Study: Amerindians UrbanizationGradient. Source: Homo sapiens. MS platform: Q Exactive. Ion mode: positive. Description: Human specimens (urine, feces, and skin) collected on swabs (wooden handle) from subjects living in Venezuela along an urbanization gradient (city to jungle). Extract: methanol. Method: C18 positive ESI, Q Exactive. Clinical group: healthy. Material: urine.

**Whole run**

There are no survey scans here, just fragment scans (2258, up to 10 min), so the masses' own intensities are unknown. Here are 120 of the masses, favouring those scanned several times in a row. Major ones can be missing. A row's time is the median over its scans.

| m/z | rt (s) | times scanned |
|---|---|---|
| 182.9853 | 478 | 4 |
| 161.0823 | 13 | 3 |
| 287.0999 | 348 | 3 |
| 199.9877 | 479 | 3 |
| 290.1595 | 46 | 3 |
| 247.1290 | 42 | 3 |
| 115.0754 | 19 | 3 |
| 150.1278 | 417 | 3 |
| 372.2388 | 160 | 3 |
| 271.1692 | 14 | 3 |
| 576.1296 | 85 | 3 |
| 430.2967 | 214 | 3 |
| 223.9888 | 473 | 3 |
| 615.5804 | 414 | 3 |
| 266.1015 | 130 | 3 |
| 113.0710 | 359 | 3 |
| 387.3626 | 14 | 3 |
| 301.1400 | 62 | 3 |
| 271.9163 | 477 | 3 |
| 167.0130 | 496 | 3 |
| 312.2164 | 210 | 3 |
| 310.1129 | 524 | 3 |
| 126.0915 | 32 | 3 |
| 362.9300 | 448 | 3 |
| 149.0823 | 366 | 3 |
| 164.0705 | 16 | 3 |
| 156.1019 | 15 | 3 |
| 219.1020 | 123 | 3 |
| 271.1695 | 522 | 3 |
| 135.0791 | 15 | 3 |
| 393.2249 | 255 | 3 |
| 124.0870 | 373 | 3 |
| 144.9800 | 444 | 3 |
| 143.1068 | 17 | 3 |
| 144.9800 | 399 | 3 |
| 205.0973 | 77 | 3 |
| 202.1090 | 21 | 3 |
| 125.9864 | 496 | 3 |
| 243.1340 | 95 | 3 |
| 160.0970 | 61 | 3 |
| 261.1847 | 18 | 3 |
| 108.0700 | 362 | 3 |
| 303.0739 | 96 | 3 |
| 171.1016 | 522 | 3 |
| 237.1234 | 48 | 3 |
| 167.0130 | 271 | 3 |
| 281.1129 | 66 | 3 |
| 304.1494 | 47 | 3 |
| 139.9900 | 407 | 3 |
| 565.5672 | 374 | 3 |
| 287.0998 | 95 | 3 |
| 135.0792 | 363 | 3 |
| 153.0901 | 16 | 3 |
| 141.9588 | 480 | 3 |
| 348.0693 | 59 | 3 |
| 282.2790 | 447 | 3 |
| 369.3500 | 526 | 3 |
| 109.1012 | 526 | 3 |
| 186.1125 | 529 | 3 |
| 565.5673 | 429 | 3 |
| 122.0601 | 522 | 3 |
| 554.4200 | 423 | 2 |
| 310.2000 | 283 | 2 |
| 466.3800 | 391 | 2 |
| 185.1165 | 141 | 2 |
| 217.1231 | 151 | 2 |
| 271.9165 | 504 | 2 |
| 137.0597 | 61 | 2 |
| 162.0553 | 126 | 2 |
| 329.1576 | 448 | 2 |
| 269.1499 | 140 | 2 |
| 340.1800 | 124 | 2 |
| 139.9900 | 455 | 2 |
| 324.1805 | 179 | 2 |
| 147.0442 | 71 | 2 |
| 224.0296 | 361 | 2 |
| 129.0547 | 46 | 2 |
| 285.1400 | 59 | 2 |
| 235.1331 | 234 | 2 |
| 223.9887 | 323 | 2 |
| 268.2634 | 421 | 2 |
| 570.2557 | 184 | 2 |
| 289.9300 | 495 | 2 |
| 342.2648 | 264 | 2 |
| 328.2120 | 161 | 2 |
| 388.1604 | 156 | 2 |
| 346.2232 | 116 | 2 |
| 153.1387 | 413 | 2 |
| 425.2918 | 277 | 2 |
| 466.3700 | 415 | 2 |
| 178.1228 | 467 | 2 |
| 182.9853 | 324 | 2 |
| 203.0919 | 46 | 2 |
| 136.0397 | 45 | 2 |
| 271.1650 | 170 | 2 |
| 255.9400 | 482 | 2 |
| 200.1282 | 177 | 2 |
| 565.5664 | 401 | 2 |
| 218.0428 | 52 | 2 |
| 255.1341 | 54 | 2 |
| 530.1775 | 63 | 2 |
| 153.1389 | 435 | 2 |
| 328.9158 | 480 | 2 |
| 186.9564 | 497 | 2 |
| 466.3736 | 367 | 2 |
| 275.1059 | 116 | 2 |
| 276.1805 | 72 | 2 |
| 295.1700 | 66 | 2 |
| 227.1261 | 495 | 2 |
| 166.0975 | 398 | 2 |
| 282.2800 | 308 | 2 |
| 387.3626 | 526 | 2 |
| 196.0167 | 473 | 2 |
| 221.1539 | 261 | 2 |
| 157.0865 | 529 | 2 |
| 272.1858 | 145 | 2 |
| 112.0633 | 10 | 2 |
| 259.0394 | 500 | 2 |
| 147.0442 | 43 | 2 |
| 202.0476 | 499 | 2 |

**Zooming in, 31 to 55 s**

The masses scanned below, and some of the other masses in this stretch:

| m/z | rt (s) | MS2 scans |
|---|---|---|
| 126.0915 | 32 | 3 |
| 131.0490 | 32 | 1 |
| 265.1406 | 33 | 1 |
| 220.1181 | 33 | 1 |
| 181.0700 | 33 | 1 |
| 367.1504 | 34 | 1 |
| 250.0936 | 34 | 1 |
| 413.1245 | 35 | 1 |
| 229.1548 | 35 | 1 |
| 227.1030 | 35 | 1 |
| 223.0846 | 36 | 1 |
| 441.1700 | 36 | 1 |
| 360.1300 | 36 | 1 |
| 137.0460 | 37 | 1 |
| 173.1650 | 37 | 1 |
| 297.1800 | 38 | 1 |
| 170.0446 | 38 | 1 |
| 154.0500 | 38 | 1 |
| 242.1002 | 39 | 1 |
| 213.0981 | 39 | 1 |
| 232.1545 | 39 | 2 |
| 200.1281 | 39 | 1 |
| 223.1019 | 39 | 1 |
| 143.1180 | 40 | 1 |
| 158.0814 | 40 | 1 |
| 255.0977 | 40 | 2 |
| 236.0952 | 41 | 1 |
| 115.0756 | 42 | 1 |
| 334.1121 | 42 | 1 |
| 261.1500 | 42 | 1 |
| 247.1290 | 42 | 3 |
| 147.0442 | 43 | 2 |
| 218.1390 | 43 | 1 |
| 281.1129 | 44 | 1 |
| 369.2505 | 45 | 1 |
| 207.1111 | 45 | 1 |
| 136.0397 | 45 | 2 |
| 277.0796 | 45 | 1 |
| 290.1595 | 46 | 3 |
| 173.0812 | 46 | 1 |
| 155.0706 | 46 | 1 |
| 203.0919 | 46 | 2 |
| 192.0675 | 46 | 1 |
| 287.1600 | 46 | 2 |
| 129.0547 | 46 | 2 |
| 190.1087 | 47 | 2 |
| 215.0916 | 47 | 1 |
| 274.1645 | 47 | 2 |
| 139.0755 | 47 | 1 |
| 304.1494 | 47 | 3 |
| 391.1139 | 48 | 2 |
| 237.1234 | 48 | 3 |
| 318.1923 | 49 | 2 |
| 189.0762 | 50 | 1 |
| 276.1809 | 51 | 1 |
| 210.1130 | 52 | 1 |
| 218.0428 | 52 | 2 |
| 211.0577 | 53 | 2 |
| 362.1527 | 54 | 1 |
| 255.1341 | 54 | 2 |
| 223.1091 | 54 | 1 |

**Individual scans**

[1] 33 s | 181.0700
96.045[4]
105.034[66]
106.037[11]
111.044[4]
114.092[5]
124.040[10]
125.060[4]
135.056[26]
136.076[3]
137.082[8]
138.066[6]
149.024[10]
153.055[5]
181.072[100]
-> Ion formula probably C7H9N4O2+.

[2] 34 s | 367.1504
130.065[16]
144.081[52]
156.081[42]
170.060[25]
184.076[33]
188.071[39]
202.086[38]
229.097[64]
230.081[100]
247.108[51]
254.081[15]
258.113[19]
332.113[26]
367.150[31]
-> Precursor loses H2O + NH3 to 332.113. Candidate ion formulas, none certain: C17H23N2O7+ 0.86. Top candidate: [M+H]+ of C17H22N2O7. Under C17H23N2O7+: fragment formulas: 332.113 C17H18NO6+, 258.113 C15H16NO3+, 254.081 C15H12NO3+, 247.108 C13H15N2O3+, 230.081 C13H12NO3+, 229.097 C13H13N2O2+, 202.086 C12H12NO2+, 188.071 C11H10NO2+, 184.076 C12H10NO+, 170.060 C11H8NO+, 156.081 C11H10N+, 144.081 C10H10N+, 130.065 C9H8N+. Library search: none.

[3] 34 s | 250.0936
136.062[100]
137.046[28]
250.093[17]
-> C10H12N5O3+; most likely C10H11N5O3 as [M+H]+. No structure assigned. This scan alone may not settle the call. Confidence 0.79.
Peak formulas, by exact mass: m/z 136.062 C5H6N5+; m/z 137.046 C5H5N4O+; m/z 250.093 C10H12N5O3+ (precursor)
Candidates for C10H11N5O3 [M+H]+, with the chance of each: Nc1ncnc2c1ncn2C1OC(CO)C=C1O (0.09); Nc1ncnc2c1ncn2C1C=C(O)C(CO)O1 (in silico) (0.05); Nc1ncnc2c1ncn2C1OC(CO)C2OC21 (0.03); other (0.83)

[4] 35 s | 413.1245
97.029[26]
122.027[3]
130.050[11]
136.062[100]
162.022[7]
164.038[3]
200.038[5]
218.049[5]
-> C15H21N6O6S+; most likely C15H20N6O6S as [M+H]+. No structure assigned. Confidence 0.99.
Peak formulas, by exact mass: m/z 97.029 C5H5O2+; m/z 130.050 C5H8NO3+; m/z 136.062 C5H6N5+; m/z 162.022 C5H8NO3S+; m/z 200.038 C8H10NO3S+
Candidates for C15H20N6O6S [M+H]+, with the chance of each: CC(=O)NC(CSCC1OC(n2cnc3c(N)ncnc32)C(O)C1O)C(=O)O (in silico) (0.22); other (0.78)

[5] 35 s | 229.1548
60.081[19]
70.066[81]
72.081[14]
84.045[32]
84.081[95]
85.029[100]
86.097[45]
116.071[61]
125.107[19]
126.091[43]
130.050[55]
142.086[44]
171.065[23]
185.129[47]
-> Small ions: 130.050 C5H8NO3+, 125.107 C7H13N2+, 116.071 C5H10NO2+, 86.097 C5H12N+, 85.029 C4H5O2+, 84.081 C5H10N+, 84.045 C4H6NO+, 72.081 C4H10N+, 70.066 C4H8N+, 60.081 C3H10N+. Often a marker: 86.097 (leucine or isoleucine immonium), 85.029 (the acylcarnitine marker), 84.081 (lysine or pipecolate immonium); isomers are possible. Candidate ion formulas, none certain: C11H21N2O3+ 0.39. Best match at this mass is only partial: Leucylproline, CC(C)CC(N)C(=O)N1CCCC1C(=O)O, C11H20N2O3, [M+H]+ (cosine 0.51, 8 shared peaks).

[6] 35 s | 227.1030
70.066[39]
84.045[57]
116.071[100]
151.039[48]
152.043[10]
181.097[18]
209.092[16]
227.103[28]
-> Putatively PyroGlu-Pro (C10H14N2O4, [M+H]+): O=C1CCC(C(=O)N2CCCC2C(=O)O)N1.
Peak formulas, by exact mass: m/z 70.066 C4H8N+ pyrrolinium (proline/pyrrolidine immonium); m/z 84.045 C4H6NO+ (piece *C1CCC(=O)N1); m/z 116.071 C5H10NO2+; m/z 181.097 C9H13N2O2+ (CH2O2 lost); m/z 209.092 C10H13N2O3+ (H2O lost); m/z 227.103 C10H15N2O4+ (precursor)

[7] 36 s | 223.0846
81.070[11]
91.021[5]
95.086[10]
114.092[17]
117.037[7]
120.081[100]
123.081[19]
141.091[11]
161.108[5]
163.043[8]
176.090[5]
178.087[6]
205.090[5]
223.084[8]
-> Small ions: 120.081 C8H10N+, 81.070 C6H9+. Often a marker: 120.081 (phenylalanine immonium); isomers are possible. No confident formula. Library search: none.

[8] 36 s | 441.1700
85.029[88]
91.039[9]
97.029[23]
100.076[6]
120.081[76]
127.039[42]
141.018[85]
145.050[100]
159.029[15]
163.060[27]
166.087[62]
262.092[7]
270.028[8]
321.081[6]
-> C16H29N2O12+; most likely C16H25NO12 as [M+NH4]+. No structure assigned. Confidence 0.99.
Peak formulas, by exact mass: m/z 85.029 C4H5O2+; m/z 91.039 C3H7O3+; m/z 97.029 C5H5O2+; m/z 100.076 C5H10NO+; m/z 120.081 C8H10N+; m/z 127.039 C6H7O3+; m/z 141.018 C6H5O4+; m/z 145.050 C6H9O4+; m/z 159.029 C6H7O5+; m/z 163.060 C6H11O5+; m/z 166.087 C9H12NO2+; m/z 262.092 C10H16NO7+; m/z 321.081 C12H17O10+

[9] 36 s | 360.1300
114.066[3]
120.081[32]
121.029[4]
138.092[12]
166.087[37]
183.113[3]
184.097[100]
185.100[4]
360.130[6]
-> C15H22NO9+; most likely C15H21NO9 as [M+H]+. No structure assigned. Confidence 0.81. Class: Organooxygen compounds.
Peak formulas, by exact mass: m/z 120.081 C8H10N+; m/z 138.092 C8H12NO+; m/z 166.087 C9H12NO2+; m/z 184.097 C9H14NO3+; m/z 360.130 C15H22NO9+ (precursor)

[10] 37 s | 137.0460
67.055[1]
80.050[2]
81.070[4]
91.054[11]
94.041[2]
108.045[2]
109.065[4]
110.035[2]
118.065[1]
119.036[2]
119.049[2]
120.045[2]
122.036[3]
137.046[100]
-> C5H5N4O+; most likely C5H4N4O as [M+H]+. No structure assigned.

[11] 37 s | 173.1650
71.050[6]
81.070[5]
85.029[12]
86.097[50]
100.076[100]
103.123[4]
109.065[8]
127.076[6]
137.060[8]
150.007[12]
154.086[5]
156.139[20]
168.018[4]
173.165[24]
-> C9H21N2O+; most likely C9H20N2O as [M+H]+. No structure assigned. Confidence 0.95. Class: Carboximidic acids and derivatives.
Peak formulas, by exact mass: m/z 71.050 C4H7O+; m/z 81.070 C6H9+; m/z 86.097 C5H12N+ (C4H9NO lost); m/z 100.076 C5H10NO+ (C4H11N lost); m/z 156.139 C9H18NO+ (NH3 lost); m/z 173.165 C9H21N2O+ (precursor)

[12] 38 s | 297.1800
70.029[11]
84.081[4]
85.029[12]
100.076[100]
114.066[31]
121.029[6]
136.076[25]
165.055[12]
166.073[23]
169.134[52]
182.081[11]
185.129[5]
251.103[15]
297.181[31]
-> Ion formula probably C15H25N2O4+. Confidence 0.73.
Peak formulas, by exact mass: m/z 70.029 C3H4NO+; m/z 84.081 C5H10N+; m/z 85.029 C4H5O2+; m/z 100.076 C5H10NO+; m/z 121.029 C7H5O2+; m/z 136.076 C8H10NO+; m/z 165.055 C9H9O3+; m/z 169.134 C9H17N2O+; m/z 182.081 C9H12NO3+; m/z 185.129 C9H17N2O2+; m/z 297.181 C15H25N2O4+ (precursor)

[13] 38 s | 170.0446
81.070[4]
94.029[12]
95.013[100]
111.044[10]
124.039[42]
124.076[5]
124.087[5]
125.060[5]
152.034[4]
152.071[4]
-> Tentatively N-(2-furoyl)glycine, O=C(O)CNC(=O)c1ccco1 (C7H7NO4, [M+H]+). Confidence 0.58.
Peak formulas, by exact mass: m/z 94.029 C5H4NO+ (C2H4O3 lost); m/z 95.013 C5H3O2+ (C2H5NO2 lost); m/z 111.044 C6H7O2+ (CHNO2 lost); m/z 124.039 C6H6NO2+ (CH2O2 lost); m/z 152.034 C7H6NO3+ (H2O lost)
Candidates for C7H7NO4 [M+H]+, with the chance of each: N-(2-furoyl)glycine, O=C(O)CNC(=O)c1ccco1 (0.58); other (0.42)

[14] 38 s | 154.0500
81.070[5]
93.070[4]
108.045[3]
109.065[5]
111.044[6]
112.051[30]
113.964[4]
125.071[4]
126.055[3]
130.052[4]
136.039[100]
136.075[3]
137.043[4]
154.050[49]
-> C7H8NO3+; most likely C7H7NO3 as [M+H]+. No structure assigned. Confidence 0.95.
Peak formulas, by exact mass: m/z 111.044 C6H7O2+ (HNCO lost); m/z 136.039 C7H6NO2+ (H2O lost); m/z 154.050 C7H8NO3+ (precursor)

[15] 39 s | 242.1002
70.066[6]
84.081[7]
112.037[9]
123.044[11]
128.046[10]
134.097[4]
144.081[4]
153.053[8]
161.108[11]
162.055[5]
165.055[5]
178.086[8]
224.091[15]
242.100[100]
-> Tentatively pantothenic acid, CC(C)(CO)C(O)C(=O)NCCC(=O)O or a related isomer (C9H17NO5, [M+Na]+). Confidence 0.51.
Peak formulas, by exact mass: m/z 70.066 C4H8N+; m/z 84.081 C5H10N+; m/z 112.037 C3H7NNaO2+; m/z 123.044 C7H7O2+; m/z 153.053 C6H10NaO3+ (C3H7NO2 lost); m/z 165.055 C9H9O3+; m/z 224.091 C9H15NNaO4+ (H2O lost); m/z 242.100 C9H17NNaO5+ (precursor)
Candidates for C9H17NO5 [M+Na]+, with the chance of each: pantothenic acid, CC(C)(CO)C(O)C(=O)NCCC(=O)O (0.33); other (0.67)

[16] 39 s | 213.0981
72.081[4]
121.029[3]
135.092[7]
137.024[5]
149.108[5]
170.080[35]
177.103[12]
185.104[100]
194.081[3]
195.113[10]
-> Tentatively CN(C=O)c1c(N)n(C)c(=O)n(C)c1=O (C8H12N4O3, [M+H]+). Confidence 0.65.
Peak formulas, by exact mass: m/z 170.080 C6H10N4O2+•; m/z 185.104 C7H13N4O2+ (CO lost)
Candidates for C8H12N4O3 [M+H]+, with the chance of each: CN(C=O)c1c(N)n(C)c(=O)n(C)c1=O (0.65); other (0.35)

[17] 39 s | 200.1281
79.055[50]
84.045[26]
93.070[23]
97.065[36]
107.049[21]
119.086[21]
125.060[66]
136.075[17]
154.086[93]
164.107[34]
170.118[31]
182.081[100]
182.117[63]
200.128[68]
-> Ion formula C10H18NO3+; adduct and structure open. Confidence 0.95.
Peak formulas, by exact mass: m/z 79.055 C6H7+; m/z 84.045 C4H6NO+; m/z 93.070 C7H9+; m/z 97.065 C6H9O+; m/z 107.049 C7H7O+; m/z 119.086 C9H11+; m/z 125.060 C7H9O2+ (C3H9NO lost); m/z 154.086 C8H12NO2+ (C2H6O lost); m/z 164.107 C10H14NO+ (2 H2O lost); m/z 170.118 C9H16NO2+ (CH2O lost); m/z 182.117 C10H16NO2+ (H2O lost); m/z 200.128 C10H18NO3+ (precursor)

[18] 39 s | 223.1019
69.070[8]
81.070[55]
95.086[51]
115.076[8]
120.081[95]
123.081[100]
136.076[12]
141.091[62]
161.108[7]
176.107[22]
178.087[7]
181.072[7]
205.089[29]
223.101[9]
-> Small ions: 161.108 C10H13N2+, 120.081 C8H10N+, 81.070 C6H9+, 69.070 C5H9+. Often a marker: 120.081 (phenylalanine immonium); isomers are possible. No confident formula. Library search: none.

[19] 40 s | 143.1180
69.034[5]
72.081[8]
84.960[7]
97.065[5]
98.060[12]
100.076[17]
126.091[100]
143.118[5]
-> Ion formula C7H15N2O+; adduct and structure open. Confidence 1.00.
Peak formulas, by exact mass: m/z 69.034 C4H5O+ (C3H10N2 lost); m/z 72.081 C4H10N+ (C3H5NO lost); m/z 97.065 C6H9O+ (CH6N2 lost); m/z 98.060 C5H8NO+ (C2H7N lost); m/z 100.076 C5H10NO+ (C2H5N lost); m/z 126.091 C7H12NO+ (NH3 lost); m/z 143.118 C7H15N2O+ (precursor)

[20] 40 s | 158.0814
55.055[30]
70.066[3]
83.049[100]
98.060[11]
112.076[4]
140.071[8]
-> C7H12NO3+; most likely C7H11NO3 as [M+H]+. No structure assigned. This scan alone may not settle the call. Confidence 0.78.
Peak formulas, by exact mass: m/z 55.055 C4H7+; m/z 83.049 C5H7O+ (C2H5NO2 lost); m/z 98.060 C5H8NO+ (C2H4O2 lost); m/z 112.076 C6H10NO+ (CH2O2 lost); m/z 140.071 C7H10NO2+ (H2O lost)
Candidates for C7H11NO3 [M+H]+, with the chance of each: Tiglylglycine, CC=C(C)C(=O)NCC(=O)O (0.15); CC(C)=CC(=O)NCC(=O)O (0.06); other (0.79)

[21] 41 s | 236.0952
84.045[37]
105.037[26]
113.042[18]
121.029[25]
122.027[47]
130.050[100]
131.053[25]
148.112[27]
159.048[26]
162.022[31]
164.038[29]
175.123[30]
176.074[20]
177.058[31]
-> C9H18NO4S+; most likely C9H17NO4S as [M+H]+. No structure assigned. Confidence 0.94. Class: Carboxylic acids and derivatives.
Peak formulas, by exact mass: m/z 84.045 C4H6NO+; m/z 105.037 C4H9OS+; m/z 113.042 C6H9S+; m/z 121.029 C7H5O2+; m/z 122.027 C3H8NO2S+; m/z 130.050 C5H8NO3+; m/z 159.048 C7H11O2S+ (C2H7NO2 lost); m/z 162.022 C5H8NO3S+ (C4H10O lost); m/z 164.038 C5H10NO3S+ (C4H8O lost); m/z 176.074 C7H14NO2S+ (C2H4O2 lost); m/z 177.058 C7H13O3S+ (C2H5NO lost)
Candidates for C9H17NO4S [M+H]+, with the chance of each: 2-acetamido-3-(4-hydroxybutan-2-ylsulfanyl)propanoic acid, CC(=O)NC(CSC(C)CCO)C(=O)O (0.12); CC(=O)NC(CSCC(C)CO)C(=O)O (0.05); other (0.83)

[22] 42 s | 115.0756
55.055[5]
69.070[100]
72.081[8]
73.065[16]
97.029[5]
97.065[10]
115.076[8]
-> Ion formula C6H11O2+; adduct and structure open. Confidence 1.00.
Peak formulas, by exact mass: m/z 55.055 C4H7+ (C2H4O2 lost); m/z 69.070 C5H9+ (CH2O2 lost); m/z 73.065 C4H9O+ (C2H2O lost); m/z 97.065 C6H9O+ (H2O lost); m/z 115.076 C6H11O2+ (precursor)

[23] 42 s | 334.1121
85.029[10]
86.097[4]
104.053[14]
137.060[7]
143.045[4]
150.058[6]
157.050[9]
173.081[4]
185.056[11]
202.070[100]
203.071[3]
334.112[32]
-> C12H17N5NaO5+; most likely C12H17N5O5 as [M+Na]+. No structure assigned. Confidence 0.72.
Peak formulas, by exact mass: m/z 85.029 C4H5O2+; m/z 137.060 C8H9O2+; m/z 143.045 C5H7N2O3+; m/z 157.050 C7H9O4+; m/z 185.056 C7H9N2O4+; m/z 202.070 C7H9N5NaO+; m/z 334.112 C12H17N5NaO5+ (precursor)
Candidates for C12H17N5O5 [M+Na]+, with the chance of each: N2,N2-Dimethylguanosine, CN(C)c1nc2c(ncn2C2OC(CO)C(O)C2O)c(=O)[nH]1 (0.22); other (0.78)

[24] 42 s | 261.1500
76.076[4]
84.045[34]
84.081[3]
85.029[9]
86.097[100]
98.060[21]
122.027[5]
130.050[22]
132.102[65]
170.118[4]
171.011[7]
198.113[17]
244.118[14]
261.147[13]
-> Small ions: 85.029 C4H5O2+. No confident formula. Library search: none.

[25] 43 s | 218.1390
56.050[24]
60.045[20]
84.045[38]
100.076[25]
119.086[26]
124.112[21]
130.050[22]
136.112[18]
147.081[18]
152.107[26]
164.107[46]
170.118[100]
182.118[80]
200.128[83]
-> Ion formula C10H20NO4+; adduct and structure open. Confidence 1.00.
Peak formulas, by exact mass: m/z 56.050 C3H6N+; m/z 60.045 C2H6NO+; m/z 84.045 C4H6NO+; m/z 100.076 C5H10NO+; m/z 119.086 C9H11+; m/z 124.112 C8H14N+ (C2H6O4 lost); m/z 130.050 C5H8NO3+ (C5H12O lost); m/z 136.112 C9H14N+; m/z 147.081 C10H11O+; m/z 152.107 C9H14NO+; m/z 164.107 C10H14NO+ (3 H2O lost); m/z 170.118 C9H16NO2+ (CH4O2 lost); m/z 182.118 C10H16NO2+ (2 H2O lost); m/z 200.128 C10H18NO3+ (H2O lost)

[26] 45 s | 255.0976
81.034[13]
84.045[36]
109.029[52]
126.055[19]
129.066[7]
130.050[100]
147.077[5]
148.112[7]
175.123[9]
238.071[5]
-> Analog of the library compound (CC=CC=CC(=O)NC(CCC(N)=O)C(=O)O); mass difference +13.9793, +O -H2. 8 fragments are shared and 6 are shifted. Ion C11H15N2O5+, neutral C11H14N2O5. Reads as CH2 oxidized to a carbonyl. The scaffold is a hypothesis.
Peak formulas, by exact mass: m/z 81.034 C5H5O+; m/z 84.045 C4H6NO+; m/z 109.029 C6H5O2+; m/z 126.055 C6H8NO2+; m/z 129.066 C5H9N2O2+; m/z 130.050 C5H8NO3+; m/z 147.077 C5H11N2O3+; m/z 238.071 C11H12NO5+ (NH3 lost)

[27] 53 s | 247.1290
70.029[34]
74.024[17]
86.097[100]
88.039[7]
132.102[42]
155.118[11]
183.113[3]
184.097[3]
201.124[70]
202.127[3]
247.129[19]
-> C10H19N2O5+; most likely C10H18N2O5 as [M+H]+. No structure assigned. Confidence 0.99.
Peak formulas, by exact mass: m/z 70.029 C3H4NO+; m/z 74.024 C2H4NO2+; m/z 86.097 C5H12N+; m/z 88.039 C3H6NO2+; m/z 132.102 C6H14NO2+; m/z 155.118 C8H15N2O+ (C2H4O4 lost); m/z 201.124 C9H17N2O3+ (CH2O2 lost); m/z 247.129 C10H19N2O5+ (precursor)
Candidates for C10H18N2O5 [M+H]+, with the chance of each: beta-Aspartylleucine, CC(C)CC(NC(=O)CC(N)C(=O)O)C(=O)O (0.43); Asp-Ile, CCC(C)C(NC(=O)C(N)CC(=O)O)C(=O)O (0.03); other (0.54)

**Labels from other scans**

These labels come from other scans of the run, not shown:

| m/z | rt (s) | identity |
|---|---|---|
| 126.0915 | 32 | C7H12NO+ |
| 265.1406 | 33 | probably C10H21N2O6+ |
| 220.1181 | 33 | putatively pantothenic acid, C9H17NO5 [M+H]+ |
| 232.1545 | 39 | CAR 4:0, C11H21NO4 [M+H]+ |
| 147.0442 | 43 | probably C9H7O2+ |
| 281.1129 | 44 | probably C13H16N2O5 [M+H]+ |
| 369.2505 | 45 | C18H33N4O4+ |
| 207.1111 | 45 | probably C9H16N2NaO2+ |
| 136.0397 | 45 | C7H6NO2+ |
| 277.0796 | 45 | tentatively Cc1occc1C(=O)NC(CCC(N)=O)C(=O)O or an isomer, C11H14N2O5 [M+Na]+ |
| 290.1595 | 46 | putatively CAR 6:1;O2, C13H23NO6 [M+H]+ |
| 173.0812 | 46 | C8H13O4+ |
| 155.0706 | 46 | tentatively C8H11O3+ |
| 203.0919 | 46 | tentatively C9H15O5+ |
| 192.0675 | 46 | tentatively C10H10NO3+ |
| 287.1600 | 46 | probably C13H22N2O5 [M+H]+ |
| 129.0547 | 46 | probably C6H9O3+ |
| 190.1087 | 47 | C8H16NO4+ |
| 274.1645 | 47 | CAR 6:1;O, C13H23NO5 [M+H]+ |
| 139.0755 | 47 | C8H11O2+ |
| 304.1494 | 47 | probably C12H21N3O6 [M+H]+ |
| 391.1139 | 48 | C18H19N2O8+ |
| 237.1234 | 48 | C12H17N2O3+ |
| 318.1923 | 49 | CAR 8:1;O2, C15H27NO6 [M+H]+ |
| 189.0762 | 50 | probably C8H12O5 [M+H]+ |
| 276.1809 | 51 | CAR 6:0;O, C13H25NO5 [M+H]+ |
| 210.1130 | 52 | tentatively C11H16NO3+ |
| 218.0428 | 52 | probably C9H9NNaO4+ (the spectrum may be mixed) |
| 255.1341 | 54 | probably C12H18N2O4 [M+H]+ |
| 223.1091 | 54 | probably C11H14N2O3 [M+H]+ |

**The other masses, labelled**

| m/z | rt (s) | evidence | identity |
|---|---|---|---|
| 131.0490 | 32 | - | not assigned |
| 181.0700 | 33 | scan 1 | tentatively C7H9N4O2+ |
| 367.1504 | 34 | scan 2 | not assigned |
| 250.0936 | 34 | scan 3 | probably C10H11N5O3 [M+H]+ |
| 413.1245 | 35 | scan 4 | probably C15H20N6O6S [M+H]+ |
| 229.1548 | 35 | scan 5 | not assigned |
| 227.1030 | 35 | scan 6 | putatively PyroGlu-Pro, C10H14N2O4 [M+H]+ |
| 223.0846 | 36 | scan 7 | not assigned |
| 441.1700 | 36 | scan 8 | probably C16H25NO12 [M+NH4]+ |
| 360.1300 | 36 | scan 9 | probably C15H21NO9 [M+H]+ |
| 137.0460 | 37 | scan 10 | probably C5H4N4O [M+H]+ |
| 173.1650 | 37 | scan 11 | probably C9H20N2O [M+H]+ |
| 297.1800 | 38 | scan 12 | tentatively C15H25N2O4+ |
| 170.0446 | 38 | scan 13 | tentatively N-(2-furoyl)glycine, C7H7NO4 [M+H]+ |
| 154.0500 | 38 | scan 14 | probably C7H7NO3 [M+H]+ |
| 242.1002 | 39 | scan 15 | tentatively pantothenic acid or an isomer, C9H17NO5 [M+Na]+ |
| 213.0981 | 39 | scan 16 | tentatively CN(C=O)c1c(N)n(C)c(=O)n(C)c1=O, C8H12N4O3 [M+H]+ |
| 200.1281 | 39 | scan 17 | C10H18NO3+ |
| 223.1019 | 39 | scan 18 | not assigned |
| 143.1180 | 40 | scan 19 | C7H15N2O+ |
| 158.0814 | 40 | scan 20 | probably C7H11NO3 [M+H]+ |
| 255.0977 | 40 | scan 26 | C11H15N2O5+ |
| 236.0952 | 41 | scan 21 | probably C9H17NO4S [M+H]+ |
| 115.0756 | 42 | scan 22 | C6H11O2+ |
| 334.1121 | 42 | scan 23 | probably C12H17N5O5 [M+Na]+ |
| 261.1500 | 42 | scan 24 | not assigned |
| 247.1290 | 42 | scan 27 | probably C10H18N2O5 [M+H]+ |
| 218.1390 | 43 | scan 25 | C10H20NO4+ |
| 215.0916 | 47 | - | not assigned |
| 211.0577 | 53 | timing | probably [M+Na]+ of the molecule that gives 189.0762 (C8H12O5) |
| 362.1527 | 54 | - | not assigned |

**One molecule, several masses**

- At 50 s, 2 masses probably come from one molecule, C8H12O5: 189.0762 [M+H]+ and 211.0577 [M+Na]+.